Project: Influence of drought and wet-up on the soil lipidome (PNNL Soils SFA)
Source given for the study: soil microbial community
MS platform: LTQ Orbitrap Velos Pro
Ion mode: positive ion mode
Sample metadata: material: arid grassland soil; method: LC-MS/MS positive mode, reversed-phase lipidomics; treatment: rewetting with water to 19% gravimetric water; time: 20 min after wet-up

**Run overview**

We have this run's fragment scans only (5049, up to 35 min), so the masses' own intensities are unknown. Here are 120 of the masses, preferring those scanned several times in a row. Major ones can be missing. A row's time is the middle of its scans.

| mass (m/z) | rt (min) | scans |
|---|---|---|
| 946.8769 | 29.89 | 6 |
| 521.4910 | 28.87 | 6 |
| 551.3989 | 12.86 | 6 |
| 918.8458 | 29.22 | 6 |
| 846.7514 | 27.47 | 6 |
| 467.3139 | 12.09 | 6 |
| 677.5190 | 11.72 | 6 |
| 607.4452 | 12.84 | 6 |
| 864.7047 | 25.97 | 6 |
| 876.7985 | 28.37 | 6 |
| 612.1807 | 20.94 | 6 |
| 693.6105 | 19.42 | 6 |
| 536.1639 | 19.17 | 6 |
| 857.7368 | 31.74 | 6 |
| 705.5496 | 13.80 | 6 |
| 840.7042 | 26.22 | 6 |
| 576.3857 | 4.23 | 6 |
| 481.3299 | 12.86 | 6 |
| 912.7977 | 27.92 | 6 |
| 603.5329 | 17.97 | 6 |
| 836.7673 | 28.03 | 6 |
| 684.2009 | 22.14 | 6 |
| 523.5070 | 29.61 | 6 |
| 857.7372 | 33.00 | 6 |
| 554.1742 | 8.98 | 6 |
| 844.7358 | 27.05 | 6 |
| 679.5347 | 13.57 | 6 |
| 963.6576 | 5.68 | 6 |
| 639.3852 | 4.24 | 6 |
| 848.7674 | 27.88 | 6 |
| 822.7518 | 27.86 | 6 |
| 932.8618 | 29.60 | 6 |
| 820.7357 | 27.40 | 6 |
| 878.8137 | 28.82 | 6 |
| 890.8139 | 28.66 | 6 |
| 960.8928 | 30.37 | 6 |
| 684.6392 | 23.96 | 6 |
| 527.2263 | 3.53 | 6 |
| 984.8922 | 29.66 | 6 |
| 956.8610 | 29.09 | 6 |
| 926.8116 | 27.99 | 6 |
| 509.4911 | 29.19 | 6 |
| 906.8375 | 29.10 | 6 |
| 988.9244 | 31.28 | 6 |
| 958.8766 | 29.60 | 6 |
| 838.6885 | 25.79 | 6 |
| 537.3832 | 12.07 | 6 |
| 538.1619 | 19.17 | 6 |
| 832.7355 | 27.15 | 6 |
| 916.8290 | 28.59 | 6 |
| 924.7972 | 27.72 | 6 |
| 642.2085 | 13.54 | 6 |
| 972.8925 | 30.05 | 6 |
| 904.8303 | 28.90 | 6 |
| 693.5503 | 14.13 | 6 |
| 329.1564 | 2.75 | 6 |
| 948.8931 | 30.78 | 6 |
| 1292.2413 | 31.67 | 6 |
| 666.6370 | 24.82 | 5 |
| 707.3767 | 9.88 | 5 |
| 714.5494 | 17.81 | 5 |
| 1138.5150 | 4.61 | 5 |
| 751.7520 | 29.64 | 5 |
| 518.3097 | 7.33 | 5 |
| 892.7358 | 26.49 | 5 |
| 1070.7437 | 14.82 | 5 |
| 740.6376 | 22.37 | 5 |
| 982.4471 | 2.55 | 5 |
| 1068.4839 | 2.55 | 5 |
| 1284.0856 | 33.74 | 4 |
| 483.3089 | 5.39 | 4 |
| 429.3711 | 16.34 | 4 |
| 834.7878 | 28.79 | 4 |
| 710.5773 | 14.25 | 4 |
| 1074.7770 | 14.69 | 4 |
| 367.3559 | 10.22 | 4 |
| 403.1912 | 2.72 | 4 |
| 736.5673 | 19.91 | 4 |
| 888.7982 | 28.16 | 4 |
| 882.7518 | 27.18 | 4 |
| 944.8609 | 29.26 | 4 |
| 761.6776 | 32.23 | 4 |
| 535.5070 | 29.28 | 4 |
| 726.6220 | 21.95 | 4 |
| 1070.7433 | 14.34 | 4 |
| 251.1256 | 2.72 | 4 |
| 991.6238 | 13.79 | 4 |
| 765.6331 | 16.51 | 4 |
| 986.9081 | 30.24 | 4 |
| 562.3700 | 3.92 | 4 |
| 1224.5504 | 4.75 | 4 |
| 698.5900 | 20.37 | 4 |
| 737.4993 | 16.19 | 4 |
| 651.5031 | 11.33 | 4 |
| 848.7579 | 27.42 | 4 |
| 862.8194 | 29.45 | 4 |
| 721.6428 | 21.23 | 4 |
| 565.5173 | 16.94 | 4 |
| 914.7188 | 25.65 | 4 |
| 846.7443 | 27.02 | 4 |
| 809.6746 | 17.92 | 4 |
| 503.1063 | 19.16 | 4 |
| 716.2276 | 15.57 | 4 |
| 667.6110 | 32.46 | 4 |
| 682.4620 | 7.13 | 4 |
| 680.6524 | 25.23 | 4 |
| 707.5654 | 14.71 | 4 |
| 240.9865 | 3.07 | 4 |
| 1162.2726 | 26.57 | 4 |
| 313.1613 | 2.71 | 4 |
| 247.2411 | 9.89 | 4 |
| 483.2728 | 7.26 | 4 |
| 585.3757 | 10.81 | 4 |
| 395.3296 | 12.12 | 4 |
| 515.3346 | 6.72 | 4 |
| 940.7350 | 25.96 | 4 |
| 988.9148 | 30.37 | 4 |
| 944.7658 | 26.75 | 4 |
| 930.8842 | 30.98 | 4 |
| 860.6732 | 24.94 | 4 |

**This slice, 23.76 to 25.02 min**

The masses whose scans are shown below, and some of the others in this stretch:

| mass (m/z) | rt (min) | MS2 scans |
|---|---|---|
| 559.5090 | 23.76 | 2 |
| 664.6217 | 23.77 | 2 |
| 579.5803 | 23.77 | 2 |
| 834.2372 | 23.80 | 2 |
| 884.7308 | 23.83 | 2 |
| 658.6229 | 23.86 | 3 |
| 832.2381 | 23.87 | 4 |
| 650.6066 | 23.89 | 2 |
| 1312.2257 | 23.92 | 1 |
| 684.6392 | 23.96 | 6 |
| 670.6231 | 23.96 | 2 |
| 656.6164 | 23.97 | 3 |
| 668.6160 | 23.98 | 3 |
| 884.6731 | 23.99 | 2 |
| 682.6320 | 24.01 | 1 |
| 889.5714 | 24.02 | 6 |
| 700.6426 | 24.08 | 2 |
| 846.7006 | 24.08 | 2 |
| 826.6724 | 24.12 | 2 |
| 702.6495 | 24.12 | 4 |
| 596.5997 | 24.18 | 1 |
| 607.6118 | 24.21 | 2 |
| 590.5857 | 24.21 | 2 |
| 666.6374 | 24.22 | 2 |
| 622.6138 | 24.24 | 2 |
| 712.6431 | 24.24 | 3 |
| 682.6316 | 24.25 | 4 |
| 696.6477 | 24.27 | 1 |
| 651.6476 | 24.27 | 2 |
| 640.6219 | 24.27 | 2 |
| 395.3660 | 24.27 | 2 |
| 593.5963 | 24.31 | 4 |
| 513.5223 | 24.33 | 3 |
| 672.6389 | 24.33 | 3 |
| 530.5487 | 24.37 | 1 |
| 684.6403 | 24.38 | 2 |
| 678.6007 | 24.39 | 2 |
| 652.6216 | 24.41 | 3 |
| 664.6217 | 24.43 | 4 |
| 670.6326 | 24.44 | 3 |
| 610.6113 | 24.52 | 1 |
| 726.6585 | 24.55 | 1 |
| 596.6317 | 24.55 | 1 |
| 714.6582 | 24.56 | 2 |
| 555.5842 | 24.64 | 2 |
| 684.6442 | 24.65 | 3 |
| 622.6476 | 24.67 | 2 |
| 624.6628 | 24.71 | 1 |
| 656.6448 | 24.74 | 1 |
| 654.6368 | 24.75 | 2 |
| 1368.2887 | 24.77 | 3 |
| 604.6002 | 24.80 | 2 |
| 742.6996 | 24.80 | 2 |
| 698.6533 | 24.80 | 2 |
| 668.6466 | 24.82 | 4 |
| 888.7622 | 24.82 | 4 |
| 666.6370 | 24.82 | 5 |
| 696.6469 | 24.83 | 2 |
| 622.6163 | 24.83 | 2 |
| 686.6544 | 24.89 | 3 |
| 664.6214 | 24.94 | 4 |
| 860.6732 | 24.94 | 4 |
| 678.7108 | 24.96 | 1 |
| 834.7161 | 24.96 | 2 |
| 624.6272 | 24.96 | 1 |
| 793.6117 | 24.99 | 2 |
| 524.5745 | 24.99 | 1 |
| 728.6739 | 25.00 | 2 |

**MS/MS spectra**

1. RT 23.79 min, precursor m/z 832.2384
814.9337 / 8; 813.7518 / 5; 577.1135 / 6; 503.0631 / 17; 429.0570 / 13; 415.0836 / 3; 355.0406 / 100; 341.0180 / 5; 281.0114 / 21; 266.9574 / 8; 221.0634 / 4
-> Reads as siloxane background ion. A better scan would help confirm this. (p = 0.93)

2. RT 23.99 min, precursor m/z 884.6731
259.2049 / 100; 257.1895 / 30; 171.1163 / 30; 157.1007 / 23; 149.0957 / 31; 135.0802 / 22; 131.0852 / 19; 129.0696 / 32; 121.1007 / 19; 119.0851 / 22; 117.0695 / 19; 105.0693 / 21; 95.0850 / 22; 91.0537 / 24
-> Fragment formulas: 259.2049 C18H27O+, 129.0696 C10H9+. Ion C57H90NO6+, likely [M+NH4]+ of C57H86O6; structure open. (p = 0.99)

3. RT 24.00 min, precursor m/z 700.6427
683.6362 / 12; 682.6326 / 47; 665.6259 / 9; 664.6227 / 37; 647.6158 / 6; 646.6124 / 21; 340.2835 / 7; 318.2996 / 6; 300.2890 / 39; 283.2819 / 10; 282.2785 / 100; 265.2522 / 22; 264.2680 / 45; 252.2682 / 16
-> Peaks explained: 682.6326 C42H84NO5+, 300.2890 C18H38NO2+, 282.2785 C18H36NO+, 264.2680 C18H34N+. Ion C42H86NO6+, likely [M+H]+ of C42H85NO6; structure open. (p = 0.99) Class: Sphingolipids.

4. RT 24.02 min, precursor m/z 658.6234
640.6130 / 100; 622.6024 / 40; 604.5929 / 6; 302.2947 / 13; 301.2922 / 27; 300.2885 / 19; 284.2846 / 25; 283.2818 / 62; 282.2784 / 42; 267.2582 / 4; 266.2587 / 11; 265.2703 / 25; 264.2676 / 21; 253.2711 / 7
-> Best ion formula, uncertain: C40H82NO5+. What was isolated is the M+2 isotope of that ion.

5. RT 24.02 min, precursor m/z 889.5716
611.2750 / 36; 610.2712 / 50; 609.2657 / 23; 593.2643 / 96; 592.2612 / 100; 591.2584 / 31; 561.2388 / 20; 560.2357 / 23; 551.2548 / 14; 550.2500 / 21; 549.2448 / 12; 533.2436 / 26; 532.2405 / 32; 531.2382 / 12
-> Best ion formula, uncertain: C55H75N4O6+. What was isolated is the M+2 isotope of that ion.

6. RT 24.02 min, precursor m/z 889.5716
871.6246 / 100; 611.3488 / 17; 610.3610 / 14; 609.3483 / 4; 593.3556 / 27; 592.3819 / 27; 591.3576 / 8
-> Best ion formula, uncertain: C55H75N4O6+. What was isolated is the M+2 isotope of that ion.

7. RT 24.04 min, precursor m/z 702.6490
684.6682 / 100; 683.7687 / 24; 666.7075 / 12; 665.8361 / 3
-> The ion is C42H86NO6+. What was isolated is the M+2 isotope of that ion.

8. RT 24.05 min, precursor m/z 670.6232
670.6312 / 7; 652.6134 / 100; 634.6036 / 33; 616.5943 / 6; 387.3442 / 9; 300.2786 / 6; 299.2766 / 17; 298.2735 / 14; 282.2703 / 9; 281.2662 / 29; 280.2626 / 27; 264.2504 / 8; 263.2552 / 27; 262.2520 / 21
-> Formula candidates: C43H80N3O2+ 0.14; C41H85NO3P+ 0.12. Mass differences fit H2O to 652.6134, 2 H2O to 634.6036.

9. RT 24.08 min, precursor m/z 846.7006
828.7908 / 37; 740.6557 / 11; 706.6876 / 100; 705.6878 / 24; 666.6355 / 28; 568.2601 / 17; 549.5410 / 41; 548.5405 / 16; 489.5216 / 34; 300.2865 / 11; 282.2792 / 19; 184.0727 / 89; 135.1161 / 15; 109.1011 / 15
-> Mass differences fit C6H12O6 to 666.6355. Small ions: 135.1161 C10H15+, 109.1011 C8H13+.

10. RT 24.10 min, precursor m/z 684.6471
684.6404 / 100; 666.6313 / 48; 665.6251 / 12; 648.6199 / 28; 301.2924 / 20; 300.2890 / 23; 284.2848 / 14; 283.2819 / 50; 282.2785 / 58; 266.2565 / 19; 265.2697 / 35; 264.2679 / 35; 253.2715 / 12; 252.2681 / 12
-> Unassigned.

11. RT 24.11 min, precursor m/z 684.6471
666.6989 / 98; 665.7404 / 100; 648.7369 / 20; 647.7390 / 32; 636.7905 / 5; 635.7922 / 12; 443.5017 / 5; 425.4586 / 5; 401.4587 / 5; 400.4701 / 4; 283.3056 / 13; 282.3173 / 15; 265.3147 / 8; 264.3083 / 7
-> Best ion formula, uncertain: C42H86NO5+. Much of the strong signal is not assigned to this ion.

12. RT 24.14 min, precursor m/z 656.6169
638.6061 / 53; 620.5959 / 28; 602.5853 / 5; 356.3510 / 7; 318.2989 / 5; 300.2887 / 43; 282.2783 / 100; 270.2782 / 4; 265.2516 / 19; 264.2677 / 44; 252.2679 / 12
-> Fragments: 638.6061 C40H80NO4+, 620.5959 C40H78NO3+, 300.2887 C18H38NO2+, 282.2783 C18H36NO+, 265.2516 C18H33O+, 264.2677 C18H34N+. A weak lead: Cer 40:0;O4, C40H81NO5, [M+H]+. (p = 0.55)

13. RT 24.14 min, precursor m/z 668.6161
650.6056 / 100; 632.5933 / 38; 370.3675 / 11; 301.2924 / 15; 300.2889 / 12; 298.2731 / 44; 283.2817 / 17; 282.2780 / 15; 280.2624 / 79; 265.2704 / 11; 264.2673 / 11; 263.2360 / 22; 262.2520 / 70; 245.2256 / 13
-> Fragments: 650.6056 C41H80NO4+, 280.2624 C18H34NO+. Ion C41H82NO5+, likely [M+H]+ of C41H81NO5; structure open. (p = 0.96)

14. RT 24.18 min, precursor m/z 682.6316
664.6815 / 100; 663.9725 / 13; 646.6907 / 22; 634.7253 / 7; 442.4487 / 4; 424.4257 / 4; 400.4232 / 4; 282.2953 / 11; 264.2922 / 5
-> The ion is C42H84NO5+. A better scan would help confirm this. Much of the strong signal is not assigned to this ion.

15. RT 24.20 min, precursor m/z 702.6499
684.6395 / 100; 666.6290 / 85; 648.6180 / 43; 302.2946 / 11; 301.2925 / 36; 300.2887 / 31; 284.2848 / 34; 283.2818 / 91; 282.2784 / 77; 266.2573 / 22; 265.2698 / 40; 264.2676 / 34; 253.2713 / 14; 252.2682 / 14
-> Mass differences fit H2O to 684.6395, 2 H2O to 666.6290, 3 H2O to 648.6180.

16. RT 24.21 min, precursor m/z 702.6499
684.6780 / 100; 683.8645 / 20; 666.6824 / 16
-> The ion is C42H86NO6+. What was isolated is the M+2 isotope of that ion.

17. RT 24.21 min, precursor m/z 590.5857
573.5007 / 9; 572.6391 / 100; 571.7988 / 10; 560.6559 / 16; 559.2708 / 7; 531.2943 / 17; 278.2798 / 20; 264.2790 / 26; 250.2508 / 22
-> The ion is C39H76NO2+. A better scan would help confirm this. Much of the strong signal is not assigned to this ion.

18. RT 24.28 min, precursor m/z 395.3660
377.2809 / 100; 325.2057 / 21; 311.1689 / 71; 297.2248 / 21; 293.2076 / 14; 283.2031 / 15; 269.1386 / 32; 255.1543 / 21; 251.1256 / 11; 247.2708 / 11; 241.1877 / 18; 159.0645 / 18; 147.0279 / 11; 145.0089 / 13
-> The ion is C29H47+. A better scan would help confirm this. Much of the strong signal is not assigned to this ion.

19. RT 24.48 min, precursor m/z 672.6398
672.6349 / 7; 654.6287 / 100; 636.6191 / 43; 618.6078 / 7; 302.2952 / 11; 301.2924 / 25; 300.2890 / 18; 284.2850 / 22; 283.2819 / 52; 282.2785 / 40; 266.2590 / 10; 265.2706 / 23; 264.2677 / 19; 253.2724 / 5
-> Best ion formula, uncertain: C41H84NO5+. What was isolated is the M+2 isotope of that ion.

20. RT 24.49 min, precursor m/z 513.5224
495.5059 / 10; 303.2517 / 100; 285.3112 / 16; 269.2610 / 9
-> The ion is C33H69O3+. A better scan would help confirm this. Much of the strong signal is not assigned to this ion.

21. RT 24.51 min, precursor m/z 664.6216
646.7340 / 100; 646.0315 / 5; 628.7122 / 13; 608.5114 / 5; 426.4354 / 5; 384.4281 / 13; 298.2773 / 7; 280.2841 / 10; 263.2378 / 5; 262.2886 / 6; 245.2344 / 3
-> The ion is C42H82NO4+. A better scan would help confirm this. Much of the strong signal is not assigned to this ion.

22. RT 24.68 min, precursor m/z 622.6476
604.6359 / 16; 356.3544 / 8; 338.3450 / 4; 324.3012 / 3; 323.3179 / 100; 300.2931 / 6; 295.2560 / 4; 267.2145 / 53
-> Best ion formula, uncertain: C41H84NO2+. A better scan would help confirm this. (p = 0.84)

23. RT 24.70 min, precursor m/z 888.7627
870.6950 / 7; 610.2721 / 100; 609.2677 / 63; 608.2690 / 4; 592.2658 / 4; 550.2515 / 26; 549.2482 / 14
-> Best ion formula, uncertain: C55H102NO7+. Much of the strong signal is not assigned to this ion.

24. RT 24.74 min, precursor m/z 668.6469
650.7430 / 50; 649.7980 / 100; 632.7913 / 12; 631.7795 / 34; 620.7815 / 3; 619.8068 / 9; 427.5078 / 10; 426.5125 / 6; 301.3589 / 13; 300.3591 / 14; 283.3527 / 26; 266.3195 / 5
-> Reads as inorganic or metal-containing ion. (p = 0.65)

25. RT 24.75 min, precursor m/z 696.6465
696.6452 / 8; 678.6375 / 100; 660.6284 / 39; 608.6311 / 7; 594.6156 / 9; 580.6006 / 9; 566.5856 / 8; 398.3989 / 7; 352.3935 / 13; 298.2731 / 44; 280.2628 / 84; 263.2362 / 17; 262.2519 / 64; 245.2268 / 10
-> Fragments: 678.6375 C43H84NO4+, 280.2628 C18H34NO+. Ion C43H86NO5+, likely [M+H]+ of C43H85NO5; structure open. (p = 0.97)

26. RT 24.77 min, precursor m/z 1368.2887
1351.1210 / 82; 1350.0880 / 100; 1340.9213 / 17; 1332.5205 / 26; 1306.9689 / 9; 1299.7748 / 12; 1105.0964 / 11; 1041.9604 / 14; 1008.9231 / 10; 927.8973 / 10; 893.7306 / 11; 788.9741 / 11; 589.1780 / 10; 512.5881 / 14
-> The ion is C84H171N2O10+. Another ion of the same compound would help confirm this. Much of the strong signal is not assigned to this ion.

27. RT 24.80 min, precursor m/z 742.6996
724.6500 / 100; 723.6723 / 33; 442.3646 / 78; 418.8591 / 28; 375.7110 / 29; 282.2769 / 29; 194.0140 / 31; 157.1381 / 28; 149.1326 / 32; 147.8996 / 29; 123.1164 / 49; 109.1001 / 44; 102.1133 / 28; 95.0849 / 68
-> Small ions: 149.1326 C11H17+, 123.1164 C9H15+, 109.1001 C8H13+, 95.0849 C7H11+.

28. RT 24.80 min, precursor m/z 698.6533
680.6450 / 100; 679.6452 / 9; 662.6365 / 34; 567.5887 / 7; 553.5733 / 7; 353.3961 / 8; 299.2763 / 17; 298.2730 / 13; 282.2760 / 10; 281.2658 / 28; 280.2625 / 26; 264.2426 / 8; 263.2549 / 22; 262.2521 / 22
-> Best ion formula, uncertain: C43H86NO5+. What was isolated is the M+2 isotope of that ion.

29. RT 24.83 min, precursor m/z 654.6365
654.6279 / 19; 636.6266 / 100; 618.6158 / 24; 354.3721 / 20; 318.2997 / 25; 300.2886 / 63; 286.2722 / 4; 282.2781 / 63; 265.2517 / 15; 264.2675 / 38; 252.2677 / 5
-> Fragment formulas: 636.6266 C41H82NO3+, 618.6158 C41H80NO2+, 318.2997 C18H40NO3+, 300.2886 C18H38NO2+, 282.2781 C18H36NO+, 264.2675 C18H34N+. Probably Cer 41:0;O3, C41H83NO4, as [M+H]+. (p = 0.78)

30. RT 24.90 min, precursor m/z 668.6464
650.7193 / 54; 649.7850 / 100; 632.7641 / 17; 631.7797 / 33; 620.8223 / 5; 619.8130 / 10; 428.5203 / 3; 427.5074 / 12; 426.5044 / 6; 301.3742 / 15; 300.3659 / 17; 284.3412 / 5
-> Reads as inorganic or metal-containing ion. (p = 0.65)

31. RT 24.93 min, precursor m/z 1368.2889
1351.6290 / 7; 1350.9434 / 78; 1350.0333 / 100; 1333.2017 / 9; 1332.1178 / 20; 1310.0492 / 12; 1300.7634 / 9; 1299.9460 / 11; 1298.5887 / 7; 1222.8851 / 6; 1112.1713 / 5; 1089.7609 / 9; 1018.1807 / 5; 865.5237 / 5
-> The ion is C84H171N2O10+. Another ion of the same compound would help confirm this. Much of the strong signal is not assigned to this ion.

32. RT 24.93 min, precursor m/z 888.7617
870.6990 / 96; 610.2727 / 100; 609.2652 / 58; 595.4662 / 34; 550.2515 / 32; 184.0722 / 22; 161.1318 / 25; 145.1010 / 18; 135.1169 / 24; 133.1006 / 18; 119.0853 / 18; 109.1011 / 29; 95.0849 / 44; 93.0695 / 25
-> Small ions: 161.1318 C12H17+, 135.1169 C10H15+, 109.1011 C8H13+, 95.0849 C7H11+, 93.0695 C7H9+.

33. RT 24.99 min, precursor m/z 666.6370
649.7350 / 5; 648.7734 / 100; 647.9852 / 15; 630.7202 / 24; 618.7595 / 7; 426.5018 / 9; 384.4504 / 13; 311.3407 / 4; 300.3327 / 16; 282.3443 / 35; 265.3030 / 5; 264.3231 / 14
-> Best ion formula, uncertain: C42H84NO4+. Much of the strong signal is not assigned to this ion.

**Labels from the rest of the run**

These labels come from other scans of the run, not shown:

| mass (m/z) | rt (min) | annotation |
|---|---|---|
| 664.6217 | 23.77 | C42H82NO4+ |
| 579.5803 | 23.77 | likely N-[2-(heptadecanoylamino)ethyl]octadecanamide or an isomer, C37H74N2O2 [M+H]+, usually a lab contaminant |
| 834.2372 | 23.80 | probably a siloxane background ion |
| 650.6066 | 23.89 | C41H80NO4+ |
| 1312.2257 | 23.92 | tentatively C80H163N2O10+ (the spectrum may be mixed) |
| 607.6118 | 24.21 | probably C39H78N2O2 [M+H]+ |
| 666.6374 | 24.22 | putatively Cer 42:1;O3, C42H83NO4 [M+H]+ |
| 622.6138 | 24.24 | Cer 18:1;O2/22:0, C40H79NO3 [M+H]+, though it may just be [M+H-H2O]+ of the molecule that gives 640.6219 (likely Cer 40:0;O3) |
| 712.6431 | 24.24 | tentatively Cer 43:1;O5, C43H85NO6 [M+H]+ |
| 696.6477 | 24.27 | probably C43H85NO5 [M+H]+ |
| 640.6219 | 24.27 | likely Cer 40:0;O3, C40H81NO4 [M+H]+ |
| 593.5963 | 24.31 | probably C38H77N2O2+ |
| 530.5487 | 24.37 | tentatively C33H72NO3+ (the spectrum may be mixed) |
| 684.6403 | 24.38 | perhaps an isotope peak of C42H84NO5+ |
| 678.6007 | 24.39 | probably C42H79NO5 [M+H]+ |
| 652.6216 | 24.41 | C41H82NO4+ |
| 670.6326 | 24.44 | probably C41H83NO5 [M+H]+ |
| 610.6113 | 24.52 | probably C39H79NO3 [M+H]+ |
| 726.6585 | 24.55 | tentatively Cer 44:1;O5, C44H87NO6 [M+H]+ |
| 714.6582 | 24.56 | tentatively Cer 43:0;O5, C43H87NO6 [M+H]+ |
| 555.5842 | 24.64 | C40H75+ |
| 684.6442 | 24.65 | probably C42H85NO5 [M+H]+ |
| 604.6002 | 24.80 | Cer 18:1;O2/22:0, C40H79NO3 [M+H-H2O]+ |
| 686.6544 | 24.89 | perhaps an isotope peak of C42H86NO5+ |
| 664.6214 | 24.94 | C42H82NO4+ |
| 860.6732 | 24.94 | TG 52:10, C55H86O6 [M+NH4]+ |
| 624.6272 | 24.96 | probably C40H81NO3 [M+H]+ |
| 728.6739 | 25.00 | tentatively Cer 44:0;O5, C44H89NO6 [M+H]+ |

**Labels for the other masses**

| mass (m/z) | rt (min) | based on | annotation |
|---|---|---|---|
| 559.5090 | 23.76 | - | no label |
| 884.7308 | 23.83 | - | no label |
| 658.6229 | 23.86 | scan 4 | perhaps an isotope peak of C40H82NO5+ |
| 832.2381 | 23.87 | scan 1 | probably a siloxane background ion |
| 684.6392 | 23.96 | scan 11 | tentatively C42H86NO5+ (the spectrum may be mixed) |
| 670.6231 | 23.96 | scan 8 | no label |
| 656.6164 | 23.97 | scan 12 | tentatively Cer 40:0;O4, C40H81NO5 [M+H]+ |
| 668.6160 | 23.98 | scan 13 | probably C41H81NO5 [M+H]+ |
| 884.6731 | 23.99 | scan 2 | probably C57H86O6 [M+NH4]+ |
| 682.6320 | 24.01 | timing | probably [M+H-H2O]+ of the molecule that gives 700.6426 (C42H85NO6) |
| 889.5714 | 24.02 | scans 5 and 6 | perhaps an isotope peak of C55H75N4O6+ |
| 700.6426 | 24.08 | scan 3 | probably C42H85NO6 [M+H]+ |
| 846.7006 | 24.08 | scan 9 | no label |
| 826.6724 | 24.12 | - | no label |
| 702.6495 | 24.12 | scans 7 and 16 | perhaps an isotope peak of C42H86NO6+ |
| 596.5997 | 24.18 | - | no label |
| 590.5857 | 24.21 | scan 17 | probably C39H76NO2+ (the spectrum may be mixed) |
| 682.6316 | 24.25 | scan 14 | probably C42H84NO5+ (the spectrum may be mixed) |
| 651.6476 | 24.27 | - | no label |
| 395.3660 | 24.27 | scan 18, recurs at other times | probably C29H47+ (the spectrum may be mixed) (perhaps background, or a peak's tail) |
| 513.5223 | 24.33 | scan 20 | probably C33H69O3+ (the spectrum may be mixed) |
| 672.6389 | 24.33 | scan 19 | perhaps an isotope peak of C41H84NO5+ |
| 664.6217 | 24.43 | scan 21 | probably C42H82NO4+ (the spectrum may be mixed) |
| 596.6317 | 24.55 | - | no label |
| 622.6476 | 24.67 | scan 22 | tentatively C41H84NO2+ |
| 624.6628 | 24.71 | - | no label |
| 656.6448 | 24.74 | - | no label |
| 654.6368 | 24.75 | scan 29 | likely Cer 41:0;O3, C41H83NO4 [M+H]+ |
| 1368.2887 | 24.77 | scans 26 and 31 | probably C84H171N2O10+ (the spectrum may be mixed) |
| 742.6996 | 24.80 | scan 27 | no label |
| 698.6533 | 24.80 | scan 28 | perhaps an isotope peak of C43H86NO5+ |
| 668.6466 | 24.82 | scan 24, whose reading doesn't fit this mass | no label |
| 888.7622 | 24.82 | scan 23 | tentatively C55H102NO7+ (the spectrum may be mixed) |
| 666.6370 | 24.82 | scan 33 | tentatively C42H84NO4+ (the spectrum may be mixed) |
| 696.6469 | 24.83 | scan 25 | probably C43H85NO5 [M+H]+ |
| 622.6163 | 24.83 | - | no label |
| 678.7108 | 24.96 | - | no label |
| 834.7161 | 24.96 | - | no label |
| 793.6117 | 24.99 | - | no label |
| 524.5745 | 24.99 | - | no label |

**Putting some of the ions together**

- At 24.08 min, 2 masses probably come from one molecule, C42H85NO6: 700.6426 [M+H]+ and 682.6320 [M+H-H2O]+.